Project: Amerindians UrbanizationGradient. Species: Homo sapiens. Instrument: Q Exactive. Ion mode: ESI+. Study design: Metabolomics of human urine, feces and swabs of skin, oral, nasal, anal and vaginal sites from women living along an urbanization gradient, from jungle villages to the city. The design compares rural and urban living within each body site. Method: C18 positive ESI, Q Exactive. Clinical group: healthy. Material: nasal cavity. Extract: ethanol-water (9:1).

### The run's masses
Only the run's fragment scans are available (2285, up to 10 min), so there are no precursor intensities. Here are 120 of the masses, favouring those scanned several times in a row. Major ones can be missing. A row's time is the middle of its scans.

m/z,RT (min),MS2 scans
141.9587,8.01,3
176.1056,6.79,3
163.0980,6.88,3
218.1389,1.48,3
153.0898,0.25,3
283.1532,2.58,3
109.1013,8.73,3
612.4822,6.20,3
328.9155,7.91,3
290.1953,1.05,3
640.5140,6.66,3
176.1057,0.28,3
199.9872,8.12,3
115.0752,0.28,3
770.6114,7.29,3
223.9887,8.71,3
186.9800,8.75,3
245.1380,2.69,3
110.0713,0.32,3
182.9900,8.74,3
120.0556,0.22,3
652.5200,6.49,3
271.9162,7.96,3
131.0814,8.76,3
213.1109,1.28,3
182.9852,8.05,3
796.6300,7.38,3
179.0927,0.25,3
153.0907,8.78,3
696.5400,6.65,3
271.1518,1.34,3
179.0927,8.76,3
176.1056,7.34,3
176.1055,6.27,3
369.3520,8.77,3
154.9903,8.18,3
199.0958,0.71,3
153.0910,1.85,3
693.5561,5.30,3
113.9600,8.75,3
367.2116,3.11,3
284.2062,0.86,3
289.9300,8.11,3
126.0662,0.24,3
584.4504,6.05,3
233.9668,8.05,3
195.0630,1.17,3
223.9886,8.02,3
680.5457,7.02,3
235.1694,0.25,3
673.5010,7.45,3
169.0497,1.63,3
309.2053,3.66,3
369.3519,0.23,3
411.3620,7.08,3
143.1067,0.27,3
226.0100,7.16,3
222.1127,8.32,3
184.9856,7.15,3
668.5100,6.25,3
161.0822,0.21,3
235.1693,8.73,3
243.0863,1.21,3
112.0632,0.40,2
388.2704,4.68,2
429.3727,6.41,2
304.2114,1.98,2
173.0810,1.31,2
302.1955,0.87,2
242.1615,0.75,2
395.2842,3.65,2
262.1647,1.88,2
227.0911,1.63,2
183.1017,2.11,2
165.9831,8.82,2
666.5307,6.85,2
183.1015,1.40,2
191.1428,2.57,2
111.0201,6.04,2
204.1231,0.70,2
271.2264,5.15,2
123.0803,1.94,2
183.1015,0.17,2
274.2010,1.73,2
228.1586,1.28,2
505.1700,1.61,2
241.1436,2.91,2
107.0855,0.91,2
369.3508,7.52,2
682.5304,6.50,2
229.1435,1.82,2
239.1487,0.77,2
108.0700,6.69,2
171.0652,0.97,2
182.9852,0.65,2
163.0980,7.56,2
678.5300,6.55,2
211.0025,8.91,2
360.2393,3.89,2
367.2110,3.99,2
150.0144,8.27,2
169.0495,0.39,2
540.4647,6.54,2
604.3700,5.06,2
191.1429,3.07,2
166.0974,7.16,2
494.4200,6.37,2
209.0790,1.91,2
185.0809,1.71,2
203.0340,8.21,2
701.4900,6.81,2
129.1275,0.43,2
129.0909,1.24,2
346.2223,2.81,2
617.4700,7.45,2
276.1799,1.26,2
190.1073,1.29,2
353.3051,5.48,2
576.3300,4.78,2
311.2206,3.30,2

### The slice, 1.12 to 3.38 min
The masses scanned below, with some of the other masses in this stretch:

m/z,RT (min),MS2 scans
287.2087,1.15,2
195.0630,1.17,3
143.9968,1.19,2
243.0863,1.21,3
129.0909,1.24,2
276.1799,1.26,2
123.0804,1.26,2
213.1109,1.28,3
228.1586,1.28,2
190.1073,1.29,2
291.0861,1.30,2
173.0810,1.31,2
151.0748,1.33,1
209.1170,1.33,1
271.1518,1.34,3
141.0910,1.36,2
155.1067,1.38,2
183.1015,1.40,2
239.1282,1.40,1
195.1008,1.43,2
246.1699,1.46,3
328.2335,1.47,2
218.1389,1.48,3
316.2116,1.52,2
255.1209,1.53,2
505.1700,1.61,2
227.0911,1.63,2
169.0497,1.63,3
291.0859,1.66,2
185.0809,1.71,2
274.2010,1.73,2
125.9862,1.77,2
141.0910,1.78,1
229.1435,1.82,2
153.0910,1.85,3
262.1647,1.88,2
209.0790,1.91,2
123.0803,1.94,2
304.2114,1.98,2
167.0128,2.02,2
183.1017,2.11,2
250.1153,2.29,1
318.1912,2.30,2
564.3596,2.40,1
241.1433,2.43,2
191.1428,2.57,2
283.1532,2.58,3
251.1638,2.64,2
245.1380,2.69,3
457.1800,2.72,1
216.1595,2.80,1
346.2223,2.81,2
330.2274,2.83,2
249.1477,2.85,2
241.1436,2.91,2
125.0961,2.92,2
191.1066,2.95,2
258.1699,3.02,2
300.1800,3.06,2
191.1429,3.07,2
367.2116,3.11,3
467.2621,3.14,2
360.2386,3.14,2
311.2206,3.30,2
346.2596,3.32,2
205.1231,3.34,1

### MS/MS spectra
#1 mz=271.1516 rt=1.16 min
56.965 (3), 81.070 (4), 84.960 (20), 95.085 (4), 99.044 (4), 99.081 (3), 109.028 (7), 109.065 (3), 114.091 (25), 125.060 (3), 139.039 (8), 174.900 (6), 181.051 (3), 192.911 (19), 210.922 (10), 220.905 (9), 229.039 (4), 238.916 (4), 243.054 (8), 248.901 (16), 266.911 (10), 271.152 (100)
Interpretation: Tentative composition C12H24NaO5+. A better scan would help confirm this.

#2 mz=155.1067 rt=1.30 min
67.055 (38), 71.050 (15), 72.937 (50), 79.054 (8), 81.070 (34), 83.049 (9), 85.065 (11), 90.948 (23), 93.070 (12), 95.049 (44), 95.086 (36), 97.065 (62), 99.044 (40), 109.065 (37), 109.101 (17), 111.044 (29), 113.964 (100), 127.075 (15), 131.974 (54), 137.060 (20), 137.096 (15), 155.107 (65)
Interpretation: Ion C9H15O2+, likely [M+H]+ of C9H14O2; structure open.
Assigned peaks:
- 155.107 precursor
- 137.096 C9H13O+ loss of H2O
- 127.075 C7H11O2+ loss of C2H4
- 111.044 C6H7O2+ loss of C3H8
- 109.101 C8H13+ loss of CH2O2
- 109.065 C7H9O+ loss of C2H6O
- 99.044 C5H7O2+ loss of C4H8
- 97.065 C6H9O+ loss of C3H6O
- 95.086 C7H11+ loss of C2H4O2
- 95.049 C6H7O+ loss of C3H8O
- 93.070 C7H9+ loss of C2H6O2
- 85.065 C5H9O+ loss of C4H6O
- 83.049 C5H7O+ loss of C4H8O
- 81.070 C6H9+ loss of C3H6O2
- 79.054 C6H7+ loss of C3H8O2
- 71.050 C4H7O+ loss of C5H8O
- 67.055 C5H7+ loss of C4H8O2

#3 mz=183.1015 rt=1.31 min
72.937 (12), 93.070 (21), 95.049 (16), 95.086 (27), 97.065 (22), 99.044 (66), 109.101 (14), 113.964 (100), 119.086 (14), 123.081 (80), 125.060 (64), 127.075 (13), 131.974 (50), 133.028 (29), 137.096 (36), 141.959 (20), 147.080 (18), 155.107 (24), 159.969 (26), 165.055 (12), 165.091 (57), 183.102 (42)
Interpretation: Ion C10H15O3+, likely [M+H]+ of C10H14O3; structure open.
Assigned peaks:
- 183.102 precursor
- 165.091 C10H13O2+ loss of H2O
- 155.107 C9H15O2+ loss of CO
- 147.080 C10H11O+ loss of 2 H2O
- 137.096 C9H13O+ loss of CH2O2
- 127.075 C7H11O2+ loss of C3H4O
- 125.060 C7H9O2+ loss of C3H6O
- 119.086 C9H11+ loss of CH2O2 + H2O
- 109.101 C8H13+ loss of C2H2O3
- 99.044 C5H7O2+ loss of C5H8O
- 97.065 C6H9O+ loss of C4H6O2
- 95.086 C7H11+ loss of C3H4O3
- 95.049 C6H7O+ loss of C4H8O2
- 93.070 C7H9+ loss of C3H6O3

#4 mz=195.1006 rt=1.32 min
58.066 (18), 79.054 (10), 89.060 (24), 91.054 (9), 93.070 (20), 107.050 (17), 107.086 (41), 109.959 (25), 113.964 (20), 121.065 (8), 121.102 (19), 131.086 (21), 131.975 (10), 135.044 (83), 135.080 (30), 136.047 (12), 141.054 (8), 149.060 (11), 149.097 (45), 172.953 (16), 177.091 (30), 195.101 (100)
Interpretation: Ion C11H15O3+, likely [M+H]+ of C11H14O3; structure open.
Assigned peaks:
- 195.101 precursor
- 177.091 C11H13O2+ loss of H2O
- 149.060 C9H9O2+ loss of C2H6O
- 141.054 C7H9O3+ loss of C4H6
- 135.044 C8H7O2+ loss of C3H8O
- 131.086 C10H11+ loss of CH2O2 + H2O
- 121.065 C8H9O+ loss of C3H6O2
- 107.086 C8H11+ loss of C3H4O3
- 107.050 C7H7O+ loss of C4H8O2
- 93.070 C7H9+ loss of C4H6O3
- 91.054 C7H7+ loss of C4H8O3
- 79.054 C6H7+ loss of C5H8O3

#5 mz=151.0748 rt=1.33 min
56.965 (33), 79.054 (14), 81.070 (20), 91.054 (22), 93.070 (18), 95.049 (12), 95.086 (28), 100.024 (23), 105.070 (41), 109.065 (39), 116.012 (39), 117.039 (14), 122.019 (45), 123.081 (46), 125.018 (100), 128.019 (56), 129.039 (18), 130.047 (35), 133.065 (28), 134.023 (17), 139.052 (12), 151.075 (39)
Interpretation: Ion C9H11O2+, likely [M+H]+ of C9H10O2; structure open.

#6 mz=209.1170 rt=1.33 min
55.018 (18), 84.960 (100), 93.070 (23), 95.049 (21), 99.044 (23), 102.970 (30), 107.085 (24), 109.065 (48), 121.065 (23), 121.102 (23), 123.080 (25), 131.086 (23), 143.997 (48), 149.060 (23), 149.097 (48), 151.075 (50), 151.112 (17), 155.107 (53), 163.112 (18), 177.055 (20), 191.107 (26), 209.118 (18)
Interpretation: Ion formula C12H17O3+; adduct and structure open.
Assigned peaks:
- 209.118 precursor
- 191.107 C12H15O2+ loss of H2O
- 163.112 C11H15O+ loss of CH2O2
- 155.107 C9H15O2+ loss of C3H2O
- 151.112 C10H15O+ loss of C2H2O2
- 151.075 C9H11O2+ loss of C3H6O
- 149.060 C9H9O2+ loss of C3H8O
- 131.086 C10H11+ loss of C2H6O3
- 121.065 C8H9O+ loss of C4H8O2
- 109.065 C7H9O+ loss of C5H8O2
- 107.085 C8H11+ loss of C4H6O3
- 99.044 C5H7O2+ loss of C7H10O
- 95.049 C6H7O+ loss of C6H10O2
- 93.070 C7H9+ loss of C5H8O3
- 55.018 C3H3O+ loss of C9H14O2

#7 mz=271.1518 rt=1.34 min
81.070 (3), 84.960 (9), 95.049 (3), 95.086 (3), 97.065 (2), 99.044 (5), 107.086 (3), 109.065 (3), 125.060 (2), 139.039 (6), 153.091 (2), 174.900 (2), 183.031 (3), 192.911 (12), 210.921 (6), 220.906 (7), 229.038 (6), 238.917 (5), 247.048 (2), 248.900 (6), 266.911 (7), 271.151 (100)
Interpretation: Tentative composition C12H24NaO5+.

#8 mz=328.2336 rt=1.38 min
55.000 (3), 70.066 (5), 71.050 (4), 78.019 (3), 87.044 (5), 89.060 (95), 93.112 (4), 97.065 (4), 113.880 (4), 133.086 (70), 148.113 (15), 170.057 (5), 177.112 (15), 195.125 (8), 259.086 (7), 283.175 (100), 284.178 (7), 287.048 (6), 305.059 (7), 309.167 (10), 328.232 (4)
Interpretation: [M+NH4]+ of C14H30O7; best candidate, uncertain: CCOCCOCCOCCOCCOCCOCCO. Likely class: Organooxygen compounds.
Assigned peaks:
- 328.232 precursor
- 283.175 C12H27O7+ loss of C2H7N
- 177.112 C8H17O4+
- 89.060 C4H9O2+
- 87.044 C4H7O2+
Ranked candidates for C14H30O7 [M+NH4]+:
- CCOCCOCCOCCOCCOCCOCCO (61%)
- something else (39%)

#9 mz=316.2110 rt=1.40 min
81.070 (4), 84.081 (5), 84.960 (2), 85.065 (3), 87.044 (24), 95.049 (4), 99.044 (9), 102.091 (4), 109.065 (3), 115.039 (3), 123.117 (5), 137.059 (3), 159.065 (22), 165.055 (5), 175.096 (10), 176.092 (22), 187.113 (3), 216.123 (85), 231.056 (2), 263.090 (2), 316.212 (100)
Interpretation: [M+H]+ of C16H29NO5; best candidate, uncertain: COC(=O)CCC(=O)OCCN1C(C)(C)CC(O)CC1(C)C.
Assigned peaks:
- 316.212 precursor
- 216.123 C10H18NO4+ loss of C6H12O
- 176.092 C7H14NO4+ loss of C9H16O
- 175.096 C8H15O4+ loss of C8H15NO
- 165.055 C9H9O3+
- 159.065 C7H11O4+ loss of C9H19NO
- 123.117 C9H15+ loss of C7H15NO5
- 102.091 C5H12NO+
- 99.044 C5H7O2+
- 95.049 C6H7O+
- 87.044 C4H7O2+
- 85.065 C5H9O+
- 84.081 C5H10N+
- 81.070 C6H9+
Ranked candidates for C16H29NO5 [M+H]+:
- COC(=O)CCC(=O)OCCN1C(C)(C)CC(O)CC1(C)C (63%)
- C=C(CC(=O)OC)OOCCN1C(C)(C)CC(O)CC1(C)C (6%)
- COC(=O)CCC(=O)OCCN1C(C)(C)CCC(O)C1(C)C (3%)
- something else (28%)

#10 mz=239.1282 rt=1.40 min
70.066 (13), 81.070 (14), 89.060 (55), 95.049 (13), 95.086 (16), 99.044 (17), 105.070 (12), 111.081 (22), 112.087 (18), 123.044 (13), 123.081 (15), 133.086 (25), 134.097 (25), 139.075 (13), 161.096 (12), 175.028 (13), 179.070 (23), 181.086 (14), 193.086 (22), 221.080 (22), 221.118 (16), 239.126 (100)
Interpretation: Neutral losses: H2O to 221.118, C2H6O to 193.086. Low-mass fragments fit 134.097 C9H12N+, 105.070 C8H9+, 95.086 C7H11+, 89.060 C4H9O2+, 81.070 C6H9+, 70.066 C4H8N+. Possible markers: 89.060 (polyethylene glycol unit), 70.066 (proline immonium).

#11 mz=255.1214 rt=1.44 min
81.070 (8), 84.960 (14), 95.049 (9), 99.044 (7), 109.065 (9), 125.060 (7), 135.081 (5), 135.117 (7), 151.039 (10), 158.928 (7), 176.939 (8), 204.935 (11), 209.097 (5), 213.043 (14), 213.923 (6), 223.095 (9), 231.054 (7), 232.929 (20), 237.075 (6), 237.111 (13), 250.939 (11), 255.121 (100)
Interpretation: Neutral losses: H2O to 237.111, CH4O to 223.095. Low-mass fragments fit 135.117 C10H15+, 81.070 C6H9+.

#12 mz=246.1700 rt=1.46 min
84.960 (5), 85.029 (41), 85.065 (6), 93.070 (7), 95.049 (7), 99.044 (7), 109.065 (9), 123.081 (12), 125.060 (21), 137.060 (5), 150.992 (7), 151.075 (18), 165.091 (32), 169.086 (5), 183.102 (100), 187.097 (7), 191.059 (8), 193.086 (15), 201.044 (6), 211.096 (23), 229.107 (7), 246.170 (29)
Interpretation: Tentative composition C12H24NO4+.
Assigned peaks:
- 246.170 precursor
- 187.097 C9H15O4+ loss of C3H9N
- 183.102 C10H15O3+
- 169.086 C9H13O3+
- 165.091 C10H13O2+
- 151.075 C9H11O2+
- 125.060 C7H9O2+
- 109.065 C7H9O+
- 99.044 C5H7O2+ loss of C7H17NO2
- 95.049 C6H7O+
- 93.070 C7H9+
- 85.065 C5H9O+ loss of C7H15NO3
- 85.029 C4H5O2+ loss of C8H19NO2

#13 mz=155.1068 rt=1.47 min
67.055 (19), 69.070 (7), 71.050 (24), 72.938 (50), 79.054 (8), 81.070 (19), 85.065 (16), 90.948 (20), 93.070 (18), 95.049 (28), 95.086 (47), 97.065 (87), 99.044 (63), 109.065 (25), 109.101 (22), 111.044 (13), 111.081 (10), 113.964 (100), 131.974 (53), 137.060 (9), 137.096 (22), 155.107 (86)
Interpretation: Ion formula C9H15O2+; adduct and structure open. May be an in-source fragment.
Assigned peaks:
- 155.107 precursor
- 137.096 C9H13O+ loss of H2O
- 111.081 C7H11O+ loss of C2H4O
- 111.044 C6H7O2+ loss of C3H8
- 109.101 C8H13+ loss of CH2O2
- 109.065 C7H9O+ loss of C2H6O
- 99.044 C5H7O2+ loss of C4H8
- 97.065 C6H9O+ loss of C3H6O
- 95.086 C7H11+ loss of C2H4O2
- 95.049 C6H7O+ loss of C3H8O
- 93.070 C7H9+ loss of C2H6O2
- 85.065 C5H9O+ loss of C4H6O
- 81.070 C6H9+ loss of C3H6O2
- 79.054 C6H7+ loss of C3H8O2
- 71.050 C4H7O+ loss of C5H8O
- 69.070 C5H9+ loss of C4H6O2
- 67.055 C5H7+ loss of C4H8O2

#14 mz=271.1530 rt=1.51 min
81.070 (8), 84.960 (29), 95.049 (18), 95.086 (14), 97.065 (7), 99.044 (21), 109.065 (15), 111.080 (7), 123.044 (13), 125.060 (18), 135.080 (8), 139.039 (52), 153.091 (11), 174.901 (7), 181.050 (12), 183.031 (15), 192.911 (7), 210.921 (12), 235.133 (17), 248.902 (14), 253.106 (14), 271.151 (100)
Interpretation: Neutral losses: 2 H2O to 235.133. Low-mass fragments fit 95.086 C7H11+, 81.070 C6H9+.

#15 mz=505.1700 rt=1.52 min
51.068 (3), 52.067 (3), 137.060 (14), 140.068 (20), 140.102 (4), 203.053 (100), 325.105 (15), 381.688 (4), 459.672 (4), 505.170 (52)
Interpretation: [M+Na]+ of C23H30O11; probably Hovetrichoside A, COc1cc(C(CO)C(OC2OC(CO)C(O)C(O)C2O)c2ccc(O)c(OC)c2)ccc1O or a near isomer.
Assigned peaks:
- 505.170 precursor
- 325.105 C17H18NaO5+ loss of C6H12O6
- 203.053 C6H12NaO6+
- 137.060 C8H9O2+
Ranked candidates for C23H30O11 [M+Na]+:
- Hovetrichoside A, COc1cc(C(CO)C(OC2OC(CO)C(O)C(O)C2O)c2ccc(O)c(OC)c2)ccc1O (29%)
- something else (71%)

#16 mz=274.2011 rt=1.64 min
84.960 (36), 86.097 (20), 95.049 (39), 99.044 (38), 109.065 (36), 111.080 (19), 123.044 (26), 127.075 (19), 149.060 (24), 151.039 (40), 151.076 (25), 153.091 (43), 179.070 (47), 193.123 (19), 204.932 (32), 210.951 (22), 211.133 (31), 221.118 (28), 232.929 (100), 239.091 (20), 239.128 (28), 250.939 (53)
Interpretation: Tentative composition C14H28NO4+. A better scan would help confirm this. Some main peaks are unassigned, so the spectrum may be mixed.

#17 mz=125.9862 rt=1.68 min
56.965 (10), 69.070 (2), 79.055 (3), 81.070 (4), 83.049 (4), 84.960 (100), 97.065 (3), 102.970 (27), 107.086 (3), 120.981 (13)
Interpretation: Likely calcium adduct ion: CaC3H4NO2+.

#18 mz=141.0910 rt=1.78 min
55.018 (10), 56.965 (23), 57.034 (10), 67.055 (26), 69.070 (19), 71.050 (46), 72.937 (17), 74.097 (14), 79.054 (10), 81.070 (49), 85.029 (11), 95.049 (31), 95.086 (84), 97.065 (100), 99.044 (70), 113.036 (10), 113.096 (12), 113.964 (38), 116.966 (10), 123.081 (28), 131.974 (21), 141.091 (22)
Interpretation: Ion C8H13O2+, likely [M+H]+ of C8H12O2; structure open.
Assigned peaks:
- 141.091 precursor
- 113.096 C7H13O+ loss of CO
- 99.044 C5H7O2+ loss of C3H6
- 97.065 C6H9O+ loss of C2H4O
- 95.086 C7H11+ loss of CH2O2
- 95.049 C6H7O+ loss of C2H6O
- 85.029 C4H5O2+ loss of C4H8
- 81.070 C6H9+ loss of C2H4O2
- 79.054 C6H7+ loss of C2H6O2
- 71.050 C4H7O+ loss of C4H6O
- 69.070 C5H9+ loss of C3H4O2
- 67.055 C5H7+ loss of C3H6O2
- 57.034 C3H5O+ loss of C5H8O
- 55.018 C3H3O+ loss of C5H10O

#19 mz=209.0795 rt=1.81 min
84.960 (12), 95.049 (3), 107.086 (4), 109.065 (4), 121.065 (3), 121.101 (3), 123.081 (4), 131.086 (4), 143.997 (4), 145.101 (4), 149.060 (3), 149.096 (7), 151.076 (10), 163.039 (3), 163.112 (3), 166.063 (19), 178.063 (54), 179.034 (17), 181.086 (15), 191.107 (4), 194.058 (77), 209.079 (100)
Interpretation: Candidate ion formulas, none certain: C11H13O4+, score 0.68. Under C11H13O4+: fragments: 181.086 C10H13O3+, 179.034 C9H7O4+, 151.076 C9H11O2+, 149.060 C9H9O2+, 131.086 C10H11+, 121.065 C8H9O+, 109.065 C7H9O+, 107.086 C8H11+. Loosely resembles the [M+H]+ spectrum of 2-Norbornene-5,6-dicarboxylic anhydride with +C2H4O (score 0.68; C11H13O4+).

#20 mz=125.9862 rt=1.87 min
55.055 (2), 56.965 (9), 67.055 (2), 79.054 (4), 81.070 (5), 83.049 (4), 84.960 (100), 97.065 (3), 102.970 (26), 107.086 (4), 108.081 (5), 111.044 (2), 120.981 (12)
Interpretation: Likely calcium adduct ion: CaC3H4NO2+.

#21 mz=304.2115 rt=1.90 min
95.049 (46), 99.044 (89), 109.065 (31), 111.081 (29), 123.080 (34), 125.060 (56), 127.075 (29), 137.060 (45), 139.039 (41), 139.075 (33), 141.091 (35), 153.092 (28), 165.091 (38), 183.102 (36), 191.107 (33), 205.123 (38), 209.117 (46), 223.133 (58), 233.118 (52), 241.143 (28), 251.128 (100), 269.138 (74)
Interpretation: Tentative composition C15H30NO5+. Likely class: Fatty Acyls. A better scan would help confirm this.
Assigned peaks:
- 241.143 C13H21O4+
- 223.133 C13H19O3+
- 209.117 C12H17O3+
- 205.123 C13H17O2+
- 191.107 C12H15O2+
- 165.091 C10H13O2+
- 153.092 C9H13O2+
- 141.091 C8H13O2+ loss of C7H17NO3
- 139.075 C8H11O2+
- 139.039 C7H7O3+
- 137.060 C8H9O2+
- 127.075 C7H11O2+ loss of C8H19NO3
- 125.060 C7H9O2+
- 111.081 C7H11O+ loss of C8H19NO4
- 109.065 C7H9O+
- 99.044 C5H7O2+
- 95.049 C6H7O+

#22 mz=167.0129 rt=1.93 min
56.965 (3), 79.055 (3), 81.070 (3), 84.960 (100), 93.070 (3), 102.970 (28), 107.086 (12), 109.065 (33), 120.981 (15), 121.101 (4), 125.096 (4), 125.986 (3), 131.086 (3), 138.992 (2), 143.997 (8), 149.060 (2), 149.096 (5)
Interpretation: Likely calcium adduct ion: CaC5H7N2O2+.

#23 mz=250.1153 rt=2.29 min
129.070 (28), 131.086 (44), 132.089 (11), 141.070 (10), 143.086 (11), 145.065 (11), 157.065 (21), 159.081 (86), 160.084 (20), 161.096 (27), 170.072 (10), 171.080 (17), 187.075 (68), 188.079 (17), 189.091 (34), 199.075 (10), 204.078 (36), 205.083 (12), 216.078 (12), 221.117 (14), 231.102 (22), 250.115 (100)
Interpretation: Tentative composition C14H17O4+. What was isolated is the M+1 isotope of that ion.

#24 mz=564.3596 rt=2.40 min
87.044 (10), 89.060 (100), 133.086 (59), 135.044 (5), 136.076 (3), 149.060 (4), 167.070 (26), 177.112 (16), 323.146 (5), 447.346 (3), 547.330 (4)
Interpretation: Level 3: C24H50O13 | [M+NH4]+ | dodecaethylene glycol or isomer | OCCOCCOCCOCCOCCOCCOCCOCCOCCOCCOCCOCCO. (Organooxygen compounds).
Assigned peaks:
- 547.330 C24H51O13+ loss of NH3
- 177.112 C8H17O4+
- 89.060 C4H9O2+
- 87.044 C4H7O2+

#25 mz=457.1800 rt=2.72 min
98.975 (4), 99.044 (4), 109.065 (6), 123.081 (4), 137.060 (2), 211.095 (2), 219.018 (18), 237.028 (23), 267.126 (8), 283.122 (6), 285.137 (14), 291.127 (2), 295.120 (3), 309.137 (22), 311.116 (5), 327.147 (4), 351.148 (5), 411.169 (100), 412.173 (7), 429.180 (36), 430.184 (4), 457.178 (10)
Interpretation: Not annotated.

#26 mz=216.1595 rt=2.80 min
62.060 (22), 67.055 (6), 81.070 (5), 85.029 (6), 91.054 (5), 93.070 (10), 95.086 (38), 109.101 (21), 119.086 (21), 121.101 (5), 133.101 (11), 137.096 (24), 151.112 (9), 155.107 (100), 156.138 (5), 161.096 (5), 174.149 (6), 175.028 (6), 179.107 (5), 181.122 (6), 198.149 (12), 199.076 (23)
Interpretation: Tentative composition C11H22NO3+.
Assigned peaks:
- 198.149 C11H20NO2+ loss of H2O
- 181.122 C11H17O2+ loss of H2O + NH3
- 174.149 C9H20NO2+ loss of C2H2O
- 156.138 C9H18NO+ loss of C2H4O2
- 155.107 C9H15O2+ loss of C2H7NO
- 151.112 C10H15O+
- 137.096 C9H13O+
- 119.086 C9H11+
- 109.101 C8H13+ loss of C3H9NO3
- 95.086 C7H11+ loss of C4H11NO3
- 93.070 C7H9+
- 91.054 C7H7+
- 85.029 C4H5O2+ loss of C7H17NO
- 81.070 C6H9+ loss of C5H13NO3
- 67.055 C5H7+ loss of C6H15NO3
- 62.060 C2H8NO+ loss of C9H14O2

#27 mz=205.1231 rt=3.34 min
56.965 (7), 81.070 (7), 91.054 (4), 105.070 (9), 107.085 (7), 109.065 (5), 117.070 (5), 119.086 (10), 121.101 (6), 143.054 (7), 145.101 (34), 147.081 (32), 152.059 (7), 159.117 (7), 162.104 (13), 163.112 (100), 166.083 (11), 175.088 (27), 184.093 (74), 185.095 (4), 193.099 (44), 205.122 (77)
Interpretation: Tentative composition C13H17O2+.
Assigned peaks:
- 205.122 precursor
- 163.112 C11H15O+ loss of C2H2O
- 162.104 C11H14O+•
- 159.117 C12H15+ loss of CH2O2
- 147.081 C10H11O+ loss of C3H6O
- 145.101 C11H13+ loss of C2H4O2
- 119.086 C9H11+ loss of C4H6O2
- 117.070 C9H9+ loss of C4H8O2
- 109.065 C7H9O+ loss of C6H8O
- 107.085 C8H11+ loss of C5H6O2
- 105.070 C8H9+ loss of C5H8O2
- 91.054 C7H7+ loss of C6H10O2
- 81.070 C6H9+ loss of C7H8O2

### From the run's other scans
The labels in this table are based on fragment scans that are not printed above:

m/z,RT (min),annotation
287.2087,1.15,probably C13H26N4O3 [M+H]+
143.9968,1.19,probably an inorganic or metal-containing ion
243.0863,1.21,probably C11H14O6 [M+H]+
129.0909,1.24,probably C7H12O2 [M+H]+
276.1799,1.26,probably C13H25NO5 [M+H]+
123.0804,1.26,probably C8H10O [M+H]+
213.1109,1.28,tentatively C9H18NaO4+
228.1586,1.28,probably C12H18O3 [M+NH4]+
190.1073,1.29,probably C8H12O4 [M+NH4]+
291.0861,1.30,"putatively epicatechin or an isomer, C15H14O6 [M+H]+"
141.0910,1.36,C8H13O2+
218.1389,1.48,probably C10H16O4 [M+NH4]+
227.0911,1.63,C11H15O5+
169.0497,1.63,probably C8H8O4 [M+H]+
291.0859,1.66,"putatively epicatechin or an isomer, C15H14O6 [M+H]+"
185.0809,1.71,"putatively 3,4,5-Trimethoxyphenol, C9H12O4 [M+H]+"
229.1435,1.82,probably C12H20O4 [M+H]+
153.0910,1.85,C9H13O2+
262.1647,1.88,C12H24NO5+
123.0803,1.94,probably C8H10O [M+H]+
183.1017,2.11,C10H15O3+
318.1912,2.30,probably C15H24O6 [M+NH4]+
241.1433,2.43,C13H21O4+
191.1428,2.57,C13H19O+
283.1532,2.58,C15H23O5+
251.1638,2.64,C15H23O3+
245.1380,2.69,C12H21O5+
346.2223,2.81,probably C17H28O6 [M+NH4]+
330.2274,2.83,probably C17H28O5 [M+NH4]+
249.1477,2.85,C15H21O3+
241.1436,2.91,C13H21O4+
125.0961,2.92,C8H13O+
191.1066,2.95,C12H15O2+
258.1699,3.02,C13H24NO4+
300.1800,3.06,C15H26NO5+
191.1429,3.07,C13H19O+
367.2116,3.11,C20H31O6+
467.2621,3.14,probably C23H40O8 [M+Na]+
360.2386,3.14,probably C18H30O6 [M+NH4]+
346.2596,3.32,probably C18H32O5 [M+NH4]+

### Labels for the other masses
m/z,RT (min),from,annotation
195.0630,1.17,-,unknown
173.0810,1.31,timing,probably [M+H]+ of the molecule that gives 190.1073 (C8H12O4)
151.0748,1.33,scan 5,probably C9H10O2 [M+H]+
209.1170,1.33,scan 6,C12H17O3+
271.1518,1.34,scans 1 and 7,tentatively C12H24NaO5+
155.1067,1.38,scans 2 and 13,probably C9H14O2 [M+H]+
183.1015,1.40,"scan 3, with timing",probably [M+H-H2O]+ of the molecule that gives 218.1389 (C10H16O4)
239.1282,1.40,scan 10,unknown
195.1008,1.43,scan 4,probably C11H14O3 [M+H]+
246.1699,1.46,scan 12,tentatively C12H24NO4+
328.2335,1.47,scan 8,"tentatively CCOCCOCCOCCOCCOCCOCCO, C14H30O7 [M+NH4]+, usually a lab contaminant"
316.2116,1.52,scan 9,"tentatively COC(=O)CCC(=O)OCCN1C(C)(C)CC(O)CC1(C)C, C16H29NO5 [M+H]+, usually a lab contaminant"
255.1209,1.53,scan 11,unknown
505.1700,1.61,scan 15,"likely Hovetrichoside A or an isomer, C23H30O11 [M+Na]+"
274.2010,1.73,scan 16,tentatively C14H28NO4+ (the spectrum may be mixed)
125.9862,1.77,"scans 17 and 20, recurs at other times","probably a calcium adduct ion (perhaps background, or a peak's tail)"
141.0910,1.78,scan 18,probably C8H12O2 [M+H]+
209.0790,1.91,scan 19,unknown
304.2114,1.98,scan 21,tentatively C15H30NO5+
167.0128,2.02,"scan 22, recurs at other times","probably a calcium adduct ion (perhaps background, or a peak's tail)"
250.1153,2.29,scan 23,perhaps an isotope peak of C14H17O4+
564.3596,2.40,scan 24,"tentatively dodecaethylene glycol or an isomer, C24H50O13 [M+NH4]+, usually a lab contaminant"
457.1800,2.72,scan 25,unknown
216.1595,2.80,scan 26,tentatively C11H22NO3+
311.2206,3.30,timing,probably [M+H-H2O]+ of the molecule that gives 346.2596 (C18H32O5)
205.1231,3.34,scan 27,tentatively C13H17O2+

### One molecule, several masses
- At 1.29 min, 2 masses probably come from one molecule, C8H12O4: 190.1073 [M+NH4]+ and 173.0810 [M+H]+.
- At 1.48 min, 2 masses probably come from one molecule, C10H16O4: 218.1389 [M+NH4]+ and 183.1015 [M+H-H2O]+.
- At 3.32 min, 2 masses probably come from one molecule, C18H32O5: 346.2596 [M+NH4]+ and 311.2206 [M+H-H2O]+.